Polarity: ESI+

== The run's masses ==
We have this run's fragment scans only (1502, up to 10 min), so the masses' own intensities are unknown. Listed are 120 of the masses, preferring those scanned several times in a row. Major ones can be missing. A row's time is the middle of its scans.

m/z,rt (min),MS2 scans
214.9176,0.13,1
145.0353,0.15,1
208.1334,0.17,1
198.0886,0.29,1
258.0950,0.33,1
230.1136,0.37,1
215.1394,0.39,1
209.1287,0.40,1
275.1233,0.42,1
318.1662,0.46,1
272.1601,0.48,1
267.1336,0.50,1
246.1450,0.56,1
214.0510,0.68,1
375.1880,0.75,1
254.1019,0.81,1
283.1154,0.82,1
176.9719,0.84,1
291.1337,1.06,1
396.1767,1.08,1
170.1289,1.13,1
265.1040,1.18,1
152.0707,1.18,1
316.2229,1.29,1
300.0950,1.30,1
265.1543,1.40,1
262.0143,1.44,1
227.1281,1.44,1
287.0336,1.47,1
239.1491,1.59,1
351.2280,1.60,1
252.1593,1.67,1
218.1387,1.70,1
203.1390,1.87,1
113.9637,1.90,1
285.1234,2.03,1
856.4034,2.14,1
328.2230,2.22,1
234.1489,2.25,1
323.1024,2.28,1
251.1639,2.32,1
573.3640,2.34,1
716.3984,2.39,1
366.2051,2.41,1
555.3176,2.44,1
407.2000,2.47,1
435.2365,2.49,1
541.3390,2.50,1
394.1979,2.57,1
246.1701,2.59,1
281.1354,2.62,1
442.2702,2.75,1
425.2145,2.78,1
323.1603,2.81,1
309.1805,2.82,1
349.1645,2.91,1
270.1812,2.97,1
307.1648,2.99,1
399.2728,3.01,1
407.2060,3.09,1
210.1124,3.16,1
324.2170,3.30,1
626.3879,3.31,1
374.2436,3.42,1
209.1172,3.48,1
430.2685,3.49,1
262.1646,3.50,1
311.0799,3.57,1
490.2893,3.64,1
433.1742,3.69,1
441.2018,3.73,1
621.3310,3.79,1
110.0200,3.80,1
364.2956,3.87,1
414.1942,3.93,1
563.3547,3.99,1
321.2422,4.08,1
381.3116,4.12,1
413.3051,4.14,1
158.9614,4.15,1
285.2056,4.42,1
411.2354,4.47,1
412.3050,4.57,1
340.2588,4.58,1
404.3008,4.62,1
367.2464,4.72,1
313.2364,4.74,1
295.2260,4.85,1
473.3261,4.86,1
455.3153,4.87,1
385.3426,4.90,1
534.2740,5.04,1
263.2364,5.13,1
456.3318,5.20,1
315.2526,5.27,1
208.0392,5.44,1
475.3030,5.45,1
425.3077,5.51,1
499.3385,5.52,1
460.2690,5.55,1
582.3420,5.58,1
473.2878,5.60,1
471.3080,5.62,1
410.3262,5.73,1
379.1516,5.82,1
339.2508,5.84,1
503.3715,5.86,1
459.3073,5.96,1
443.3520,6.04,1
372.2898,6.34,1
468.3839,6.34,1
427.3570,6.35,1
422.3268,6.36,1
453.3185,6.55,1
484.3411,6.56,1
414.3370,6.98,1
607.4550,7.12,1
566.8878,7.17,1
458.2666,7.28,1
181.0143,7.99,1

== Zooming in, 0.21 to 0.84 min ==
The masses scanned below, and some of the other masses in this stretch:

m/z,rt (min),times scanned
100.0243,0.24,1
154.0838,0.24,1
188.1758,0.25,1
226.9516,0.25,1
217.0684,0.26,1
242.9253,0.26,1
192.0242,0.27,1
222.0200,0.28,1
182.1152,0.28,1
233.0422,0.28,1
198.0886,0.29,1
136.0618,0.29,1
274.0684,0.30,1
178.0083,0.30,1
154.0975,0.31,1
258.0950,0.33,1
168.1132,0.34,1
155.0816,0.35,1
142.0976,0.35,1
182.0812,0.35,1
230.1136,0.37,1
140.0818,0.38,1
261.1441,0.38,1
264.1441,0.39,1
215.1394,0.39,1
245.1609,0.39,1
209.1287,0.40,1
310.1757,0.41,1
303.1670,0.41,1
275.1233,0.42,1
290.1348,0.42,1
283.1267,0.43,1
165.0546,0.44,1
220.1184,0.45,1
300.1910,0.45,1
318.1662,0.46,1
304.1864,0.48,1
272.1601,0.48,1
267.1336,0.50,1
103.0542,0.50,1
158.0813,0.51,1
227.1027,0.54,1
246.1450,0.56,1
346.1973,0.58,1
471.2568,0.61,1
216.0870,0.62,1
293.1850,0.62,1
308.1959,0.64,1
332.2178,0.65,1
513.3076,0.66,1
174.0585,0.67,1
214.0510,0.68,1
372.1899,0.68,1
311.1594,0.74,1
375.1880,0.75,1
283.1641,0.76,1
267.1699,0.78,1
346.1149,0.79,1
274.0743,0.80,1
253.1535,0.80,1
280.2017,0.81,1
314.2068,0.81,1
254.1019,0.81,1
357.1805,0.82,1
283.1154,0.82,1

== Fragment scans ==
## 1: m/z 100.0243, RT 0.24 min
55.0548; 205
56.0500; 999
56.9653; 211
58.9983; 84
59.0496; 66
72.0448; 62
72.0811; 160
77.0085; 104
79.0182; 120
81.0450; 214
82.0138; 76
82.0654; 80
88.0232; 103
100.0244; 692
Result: Unknown.

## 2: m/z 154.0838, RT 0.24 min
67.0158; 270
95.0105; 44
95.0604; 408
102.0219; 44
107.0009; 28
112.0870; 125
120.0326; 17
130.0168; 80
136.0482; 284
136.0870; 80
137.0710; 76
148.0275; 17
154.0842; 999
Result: The ion is C6H13NNaO2+. This ion alone may not settle the call.

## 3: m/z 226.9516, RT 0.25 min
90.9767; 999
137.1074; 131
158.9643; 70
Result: Likely salt cluster ion. Estimated probability 0.97.

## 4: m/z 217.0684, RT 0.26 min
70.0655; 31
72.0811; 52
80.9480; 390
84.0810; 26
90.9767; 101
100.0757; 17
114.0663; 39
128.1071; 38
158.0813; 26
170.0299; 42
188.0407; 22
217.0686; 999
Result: Best ion formula, uncertain: C7H14NaO6+. The call may need more than this one scan.

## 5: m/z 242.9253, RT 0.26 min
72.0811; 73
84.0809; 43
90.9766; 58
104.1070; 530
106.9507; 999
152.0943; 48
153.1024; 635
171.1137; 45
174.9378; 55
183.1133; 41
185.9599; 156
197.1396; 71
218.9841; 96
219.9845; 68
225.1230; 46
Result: Not annotated.

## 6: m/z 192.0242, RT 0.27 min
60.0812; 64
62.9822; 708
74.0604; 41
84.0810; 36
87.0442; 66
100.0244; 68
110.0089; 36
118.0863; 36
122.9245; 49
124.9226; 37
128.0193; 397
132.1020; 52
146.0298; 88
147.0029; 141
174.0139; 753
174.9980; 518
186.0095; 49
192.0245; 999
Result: Precursor loses NH3 to 174.9980, H2O to 174.0139, CH3NO to 147.0029, C5H7NO3 to 62.9822.

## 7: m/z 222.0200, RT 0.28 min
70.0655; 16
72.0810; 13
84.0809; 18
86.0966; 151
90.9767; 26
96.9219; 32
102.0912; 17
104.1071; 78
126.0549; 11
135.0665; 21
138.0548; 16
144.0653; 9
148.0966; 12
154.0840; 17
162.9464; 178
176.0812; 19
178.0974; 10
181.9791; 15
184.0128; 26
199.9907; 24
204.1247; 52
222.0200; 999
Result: Best ion formula, uncertain: C5H13KNO4S+. The call may need more than this one scan. Estimated probability 0.65.
Candidates for C5H13NO4S [M+K]+, with the chance of each: 39% choline sulfate, C[N+](C)(C)CCOS(=O)(=O)[O-]; 61% not listed
Annotated peaks: 222.0200 = C5H13KNO4S+ precursor; 162.9464 = C2H4KO4S+ loss of C3H9N; 102.0912 = C5H12NO+; 86.0966 = C5H12N+; 84.0809 = C5H10N+; 72.0810 = C4H10N+; 70.0655 = C4H8N+

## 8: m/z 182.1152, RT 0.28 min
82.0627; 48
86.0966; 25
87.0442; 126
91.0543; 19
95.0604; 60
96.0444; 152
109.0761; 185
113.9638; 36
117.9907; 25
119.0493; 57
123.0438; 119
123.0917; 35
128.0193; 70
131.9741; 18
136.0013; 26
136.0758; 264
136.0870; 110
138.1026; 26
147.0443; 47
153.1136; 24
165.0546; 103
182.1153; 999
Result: Best ion formula, uncertain: C8H17NNaO2+. A better scan would help confirm this.

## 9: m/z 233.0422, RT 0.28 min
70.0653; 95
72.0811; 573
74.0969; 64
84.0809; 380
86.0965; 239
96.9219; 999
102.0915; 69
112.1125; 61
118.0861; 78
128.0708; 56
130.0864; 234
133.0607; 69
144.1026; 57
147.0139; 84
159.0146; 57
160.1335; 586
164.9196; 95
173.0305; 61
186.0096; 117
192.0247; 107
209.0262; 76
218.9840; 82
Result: Fragments with one fitting formula: 128.0708 C6H10NO2+, 84.0809 C5H10N+, 72.0811 C4H10N+, 70.0653 C4H8N+. Often a marker: 84.0809 (lysine or pipecolate immonium); isomers are possible.

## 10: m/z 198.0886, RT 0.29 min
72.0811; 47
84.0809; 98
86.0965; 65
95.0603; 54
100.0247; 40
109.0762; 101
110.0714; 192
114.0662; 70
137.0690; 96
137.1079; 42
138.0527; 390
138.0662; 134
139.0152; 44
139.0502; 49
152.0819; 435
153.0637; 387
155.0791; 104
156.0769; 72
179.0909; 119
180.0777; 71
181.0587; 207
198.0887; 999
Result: The ion is C6H17NO4P+. A better scan would help confirm this.

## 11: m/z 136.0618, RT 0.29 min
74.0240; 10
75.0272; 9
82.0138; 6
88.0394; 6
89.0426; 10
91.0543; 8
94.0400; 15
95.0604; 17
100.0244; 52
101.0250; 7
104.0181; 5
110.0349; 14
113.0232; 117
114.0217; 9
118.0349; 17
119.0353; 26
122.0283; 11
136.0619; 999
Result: The ion is C5H6N5+.

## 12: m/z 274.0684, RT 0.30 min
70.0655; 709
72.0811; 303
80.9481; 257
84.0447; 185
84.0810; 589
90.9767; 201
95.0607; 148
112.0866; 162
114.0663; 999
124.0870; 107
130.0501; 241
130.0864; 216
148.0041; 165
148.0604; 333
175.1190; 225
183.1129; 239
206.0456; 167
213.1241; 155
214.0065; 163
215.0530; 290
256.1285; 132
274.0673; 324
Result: Fragments with one fitting formula: 130.0864 C6H12NO2+, 130.0501 C5H8NO3+, 124.0870 C6H10N3+, 112.0866 C5H10N3+, 95.0607 C5H7N2+, 84.0810 C5H10N+, 84.0447 C4H6NO+, 72.0811 C4H10N+, 70.0655 C4H8N+. Often a marker: 84.0810 (lysine or pipecolate immonium), 84.0447 (glutamate or glutamine fragment), 70.0655 (proline immonium); isomers are possible.

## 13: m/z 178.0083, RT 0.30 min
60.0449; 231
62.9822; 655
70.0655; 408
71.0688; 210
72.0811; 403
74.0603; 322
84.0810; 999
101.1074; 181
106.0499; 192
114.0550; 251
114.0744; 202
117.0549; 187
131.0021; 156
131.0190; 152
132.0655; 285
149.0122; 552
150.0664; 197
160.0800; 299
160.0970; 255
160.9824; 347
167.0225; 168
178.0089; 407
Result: Precursor loses NH3 to 160.9824.

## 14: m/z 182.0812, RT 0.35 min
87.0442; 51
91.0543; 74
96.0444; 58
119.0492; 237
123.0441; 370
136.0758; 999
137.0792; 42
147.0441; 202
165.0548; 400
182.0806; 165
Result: [M+H]+, C9H11NO3, NC(Cc1ccc(O)cc1)C(=O)O, Tyrosine [level 2].
Annotated peaks: 182.0806 = C9H12NO3+ precursor; 165.0548 = C9H9O3+ loss of NH3; 147.0441 = C9H7O2+ loss of H2O + NH3; 136.0758 = C8H10NO+ loss of CH2O2; 123.0441 = C7H7O2+ loss of C2H5NO; 119.0492 = C8H7O+ loss of CH5NO2; 91.0543 = C7H7+ loss of C2H5NO3

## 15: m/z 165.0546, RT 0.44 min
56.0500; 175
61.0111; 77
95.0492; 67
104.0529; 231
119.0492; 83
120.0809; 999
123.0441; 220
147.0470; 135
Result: Appears at about the same time as scan 14, and together they fit one molecule, C9H11NO3, as [M+H]+ there and [M+H-NH3]+ here. From this scan alone: Precursor loses C2H2O to 123.0441. Fragments with one fitting formula: 56.0500 C3H6N+.

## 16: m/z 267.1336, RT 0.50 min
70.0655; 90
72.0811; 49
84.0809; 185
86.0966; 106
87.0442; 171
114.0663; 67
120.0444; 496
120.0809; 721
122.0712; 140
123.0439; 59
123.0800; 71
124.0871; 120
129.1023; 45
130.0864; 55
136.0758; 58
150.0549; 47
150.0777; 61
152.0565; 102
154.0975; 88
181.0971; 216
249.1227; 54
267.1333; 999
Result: C13H19N2O4+; most likely C13H18N2O4 as [M+H]+. No structure assigned. Estimated probability 0.83.
Candidates for C13H18N2O4 [M+H]+, with the chance of each: 35% 2-(4-aminobutanoylamino)-3-(4-hydroxyphenyl)propanoic acid, NCCCC(=O)NC(Cc1ccc(O)cc1)C(=O)O; 4% CC(CC(N)=O)NC(Cc1ccc(O)cc1)C(=O)O; 61% not listed
Annotated peaks: 267.1333 = C13H19N2O4+ precursor; 249.1227 = C13H17N2O3+ loss of H2O; 181.0971 = C9H13N2O2+ loss of C4H6O2; 150.0549 = C8H8NO2+; 136.0758 = C8H10NO+; 130.0864 = C6H12NO2+; 129.1023 = C6H13N2O+; 123.0800 = C8H11O+; 123.0439 = C7H7O2+; 120.0809 = C8H10N+; 120.0444 = C7H6NO+; 87.0442 = C4H7O2+; 86.0966 = C5H12N+; 84.0809 = C5H10N+; 72.0811 = C4H10N+; 70.0655 = C4H8N+

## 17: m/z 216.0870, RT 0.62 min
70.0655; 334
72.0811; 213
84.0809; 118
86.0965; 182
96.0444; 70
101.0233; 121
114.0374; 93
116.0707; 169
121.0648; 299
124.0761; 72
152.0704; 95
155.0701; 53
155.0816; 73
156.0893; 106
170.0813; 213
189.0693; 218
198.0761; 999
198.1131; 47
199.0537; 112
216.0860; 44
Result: [M+H]+ of C9H13NO5; best candidate, uncertain: Succinyl-L-proline, O=C(O)CCC(=O)N1CCCC1C(=O)O. Estimated probability 0.59.
Candidates for C9H13NO5 [M+H]+, with the chance of each: 59% Succinyl-L-proline, O=C(O)CCC(=O)N1CCCC1C(=O)O; 41% not listed
Annotated peaks: 216.0860 = C9H14NO5+ precursor; 198.0761 = C9H12NO4+ loss of H2O; 170.0813 = C8H12NO3+ loss of CH2O2; 155.0701 = C8H11O3+ loss of CH3NO2; 152.0704 = C8H10NO2+ loss of CH2O2 + H2O; 124.0761 = C7H10NO+ loss of C2H4O4; 121.0648 = C8H9O+ loss of CH5NO4; 116.0707 = C5H10NO2+; 101.0233 = C4H5O3+; 96.0444 = C5H6NO+; 86.0965 = C5H12N+; 84.0809 = C5H10N+; 72.0811 = C4H10N+; 70.0655 = C4H8N+

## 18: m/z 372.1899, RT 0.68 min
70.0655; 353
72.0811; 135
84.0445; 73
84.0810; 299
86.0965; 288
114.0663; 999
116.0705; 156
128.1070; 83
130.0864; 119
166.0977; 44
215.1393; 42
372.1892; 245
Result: C15H26N5O6+; most likely C15H25N5O6 as [M+H]+. No structure assigned. Estimated probability 0.75.
Annotated peaks: 372.1892 = C15H26N5O6+ precursor; 215.1393 = C10H19N2O3+; 166.0977 = C8H12N3O+; 130.0864 = C6H12NO2+; 128.1070 = C7H14NO+; 114.0663 = C4H8N3O+; 86.0965 = C5H12N+; 84.0810 = C5H10N+; 84.0445 = C4H6NO+; 72.0811 = C4H10N+; 70.0655 = C4H8N+

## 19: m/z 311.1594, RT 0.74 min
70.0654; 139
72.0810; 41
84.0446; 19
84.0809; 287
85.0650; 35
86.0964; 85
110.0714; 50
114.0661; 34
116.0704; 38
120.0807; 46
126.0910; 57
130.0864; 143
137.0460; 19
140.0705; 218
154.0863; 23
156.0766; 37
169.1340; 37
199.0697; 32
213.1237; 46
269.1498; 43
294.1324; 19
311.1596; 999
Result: Best ion formula, uncertain: C15H23N2O5+. Estimated probability 0.72.
Annotated peaks: 311.1596 = C15H23N2O5+ precursor; 294.1324 = C15H20NO5+ loss of NH3; 269.1498 = C13H21N2O4+ loss of C2H2O; 213.1237 = C10H17N2O3+ loss of C5H6O2; 169.1340 = C9H17N2O+; 154.0863 = C8H12NO2+; 140.0705 = C7H10NO2+; 130.0864 = C6H12NO2+; 126.0910 = C7H12NO+; 120.0807 = C8H10N+; 116.0704 = C5H10NO2+; 86.0964 = C5H12N+; 85.0650 = C5H9O+; 84.0809 = C5H10N+; 84.0446 = C4H6NO+; 72.0810 = C4H10N+; 70.0654 = C4H8N+

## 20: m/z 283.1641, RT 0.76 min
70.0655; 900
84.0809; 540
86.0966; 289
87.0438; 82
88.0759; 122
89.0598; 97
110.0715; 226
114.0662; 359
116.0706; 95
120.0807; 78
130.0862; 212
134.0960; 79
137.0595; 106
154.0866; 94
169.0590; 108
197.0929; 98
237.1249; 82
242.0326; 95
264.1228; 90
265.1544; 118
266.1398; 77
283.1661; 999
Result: Best ion formula, uncertain: C14H23N2O4+. A better scan would help confirm this. Estimated probability 0.81.
Annotated peaks: 283.1661 = C14H23N2O4+ precursor; 266.1398 = C14H20NO4+ loss of NH3; 265.1544 = C14H21N2O3+ loss of H2O; 197.0929 = C9H13N2O3+ loss of C5H10O; 154.0866 = C8H12NO2+; 137.0595 = C8H9O2+; 134.0960 = C9H12N+; 130.0862 = C6H12NO2+; 120.0807 = C8H10N+; 88.0759 = C4H10NO+; 87.0438 = C4H7O2+; 86.0966 = C5H12N+; 84.0809 = C5H10N+; 70.0655 = C4H8N+

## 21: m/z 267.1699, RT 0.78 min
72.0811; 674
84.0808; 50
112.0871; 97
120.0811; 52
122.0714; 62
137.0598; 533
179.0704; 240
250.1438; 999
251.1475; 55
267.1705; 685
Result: The ion is C14H23N2O3+. Estimated probability 1.00.
Annotated peaks: 267.1705 = C14H23N2O3+ precursor; 250.1438 = C14H20NO3+ loss of NH3; 179.0704 = C10H11O3+ loss of C4H12N2; 137.0598 = C8H9O2+; 120.0811 = C8H10N+; 84.0808 = C5H10N+; 72.0811 = C4H10N+

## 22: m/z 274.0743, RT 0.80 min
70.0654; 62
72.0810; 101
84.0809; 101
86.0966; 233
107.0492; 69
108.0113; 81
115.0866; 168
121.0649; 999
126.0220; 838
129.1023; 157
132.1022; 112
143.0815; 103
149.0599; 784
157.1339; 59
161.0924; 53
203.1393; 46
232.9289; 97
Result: C11H16NO5S+; most likely C11H15NO5S as [M+H]+. No structure assigned. Estimated probability 0.99. Class: Fatty Acyls.
Candidates for C11H15NO5S [M+H]+, with the chance of each: 19% O=C(CCc1cccc(O)c1)NCCS(=O)(=O)O (in silico); 81% not listed
Annotated peaks: 149.0599 = C9H9O2+; 126.0220 = C2H8NO3S+; 121.0649 = C8H9O+; 108.0113 = C2H6NO2S+; 107.0492 = C7H7O+; 86.0966 = C5H12N+; 84.0809 = C5H10N+; 72.0810 = C4H10N+; 70.0654 = C4H8N+

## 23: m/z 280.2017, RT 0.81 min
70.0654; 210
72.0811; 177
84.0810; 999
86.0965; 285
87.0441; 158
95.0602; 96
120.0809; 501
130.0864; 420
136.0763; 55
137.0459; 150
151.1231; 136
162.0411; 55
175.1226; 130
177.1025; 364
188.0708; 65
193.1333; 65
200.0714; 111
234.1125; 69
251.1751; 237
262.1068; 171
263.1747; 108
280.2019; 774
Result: Level 4: C15H26N3O2+.
Annotated peaks: 280.2019 = C15H26N3O2+ precursor; 263.1747 = C15H23N2O2+ loss of NH3; 251.1751 = C14H23N2O2+ loss of CH3N; 193.1333 = C11H17N2O+ loss of C4H9NO; 177.1025 = C10H13N2O+; 175.1226 = C11H15N2+; 151.1231 = C9H15N2+; 136.0763 = C8H10NO+; 130.0864 = C6H12NO2+; 120.0809 = C8H10N+; 95.0602 = C5H7N2+; 87.0441 = C4H7O2+; 86.0965 = C5H12N+; 84.0810 = C5H10N+; 72.0811 = C4H10N+; 70.0654 = C4H8N+

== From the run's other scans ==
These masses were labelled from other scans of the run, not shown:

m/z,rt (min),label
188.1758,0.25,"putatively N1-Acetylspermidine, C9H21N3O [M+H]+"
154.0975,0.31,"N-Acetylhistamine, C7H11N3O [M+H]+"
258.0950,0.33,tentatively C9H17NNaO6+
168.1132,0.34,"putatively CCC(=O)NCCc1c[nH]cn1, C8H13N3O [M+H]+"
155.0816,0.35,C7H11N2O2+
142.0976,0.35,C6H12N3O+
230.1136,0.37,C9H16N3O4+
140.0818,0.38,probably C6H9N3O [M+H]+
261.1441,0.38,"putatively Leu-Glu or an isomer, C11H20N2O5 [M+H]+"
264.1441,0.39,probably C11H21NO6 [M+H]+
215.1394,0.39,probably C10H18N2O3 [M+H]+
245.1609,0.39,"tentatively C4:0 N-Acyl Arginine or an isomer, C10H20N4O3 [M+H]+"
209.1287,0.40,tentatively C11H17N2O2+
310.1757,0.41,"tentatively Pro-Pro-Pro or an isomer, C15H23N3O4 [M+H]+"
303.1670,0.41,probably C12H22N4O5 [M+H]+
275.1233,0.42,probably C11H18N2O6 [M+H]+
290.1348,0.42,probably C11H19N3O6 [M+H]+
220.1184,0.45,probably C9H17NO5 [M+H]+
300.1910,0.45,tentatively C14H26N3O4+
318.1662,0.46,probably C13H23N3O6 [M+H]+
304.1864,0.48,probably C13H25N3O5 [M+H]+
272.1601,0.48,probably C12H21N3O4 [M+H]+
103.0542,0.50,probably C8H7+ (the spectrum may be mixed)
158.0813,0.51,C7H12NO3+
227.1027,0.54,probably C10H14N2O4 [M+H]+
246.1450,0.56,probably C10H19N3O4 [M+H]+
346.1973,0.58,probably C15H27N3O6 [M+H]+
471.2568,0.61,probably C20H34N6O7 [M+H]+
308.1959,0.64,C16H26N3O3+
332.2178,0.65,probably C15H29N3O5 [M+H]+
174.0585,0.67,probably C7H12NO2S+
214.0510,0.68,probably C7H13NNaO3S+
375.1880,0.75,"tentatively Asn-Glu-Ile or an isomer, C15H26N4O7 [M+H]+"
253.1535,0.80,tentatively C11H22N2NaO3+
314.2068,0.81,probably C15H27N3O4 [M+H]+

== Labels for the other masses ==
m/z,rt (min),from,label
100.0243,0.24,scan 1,unknown
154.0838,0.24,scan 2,probably C6H13NNaO2+
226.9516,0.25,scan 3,probably a salt cluster ion
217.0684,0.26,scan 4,tentatively C7H14NaO6+
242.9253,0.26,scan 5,unknown
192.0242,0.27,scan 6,unknown
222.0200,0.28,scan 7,tentatively C5H13KNO4S+
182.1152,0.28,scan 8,tentatively C8H17NNaO2+
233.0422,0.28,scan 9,unknown
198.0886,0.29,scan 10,probably C6H17NO4P+
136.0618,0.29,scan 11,probably C5H6N5+
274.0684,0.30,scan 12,unknown
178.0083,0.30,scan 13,unknown
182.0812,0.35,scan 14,"putatively Tyrosine, C9H11NO3 [M+H]+"
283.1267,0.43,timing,probably [M+Na]+ of the molecule that gives 261.1441 (putatively Leu-Glu or an isomer)
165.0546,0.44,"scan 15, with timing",probably [M+H-NH3]+ of the molecule that gives 182.0812 (putatively Tyrosine)
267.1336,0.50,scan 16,probably C13H18N2O4 [M+H]+
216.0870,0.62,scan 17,"tentatively Succinyl-L-proline, C9H13NO5 [M+H]+"
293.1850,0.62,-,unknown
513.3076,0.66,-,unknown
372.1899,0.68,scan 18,probably C15H25N5O6 [M+H]+
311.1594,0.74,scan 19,tentatively C15H23N2O5+
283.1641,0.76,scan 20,tentatively C14H23N2O4+
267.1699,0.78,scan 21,C14H23N2O3+
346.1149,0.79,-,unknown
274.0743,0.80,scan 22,probably C11H15NO5S [M+H]+
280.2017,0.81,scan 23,C15H26N3O2+
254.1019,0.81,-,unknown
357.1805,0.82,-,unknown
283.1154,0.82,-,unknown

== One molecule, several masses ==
- At 0.35 min, 2 masses probably come from one molecule, putatively Tyrosine (C9H11NO3): 182.0812 [M+H]+ and 165.0546 [M+H-NH3]+.
- At 0.38 min, 2 masses probably come from one molecule, putatively Leu-Glu or an isomer (C11H20N2O5): 261.1441 [M+H]+ and 283.1267 [M+Na]+.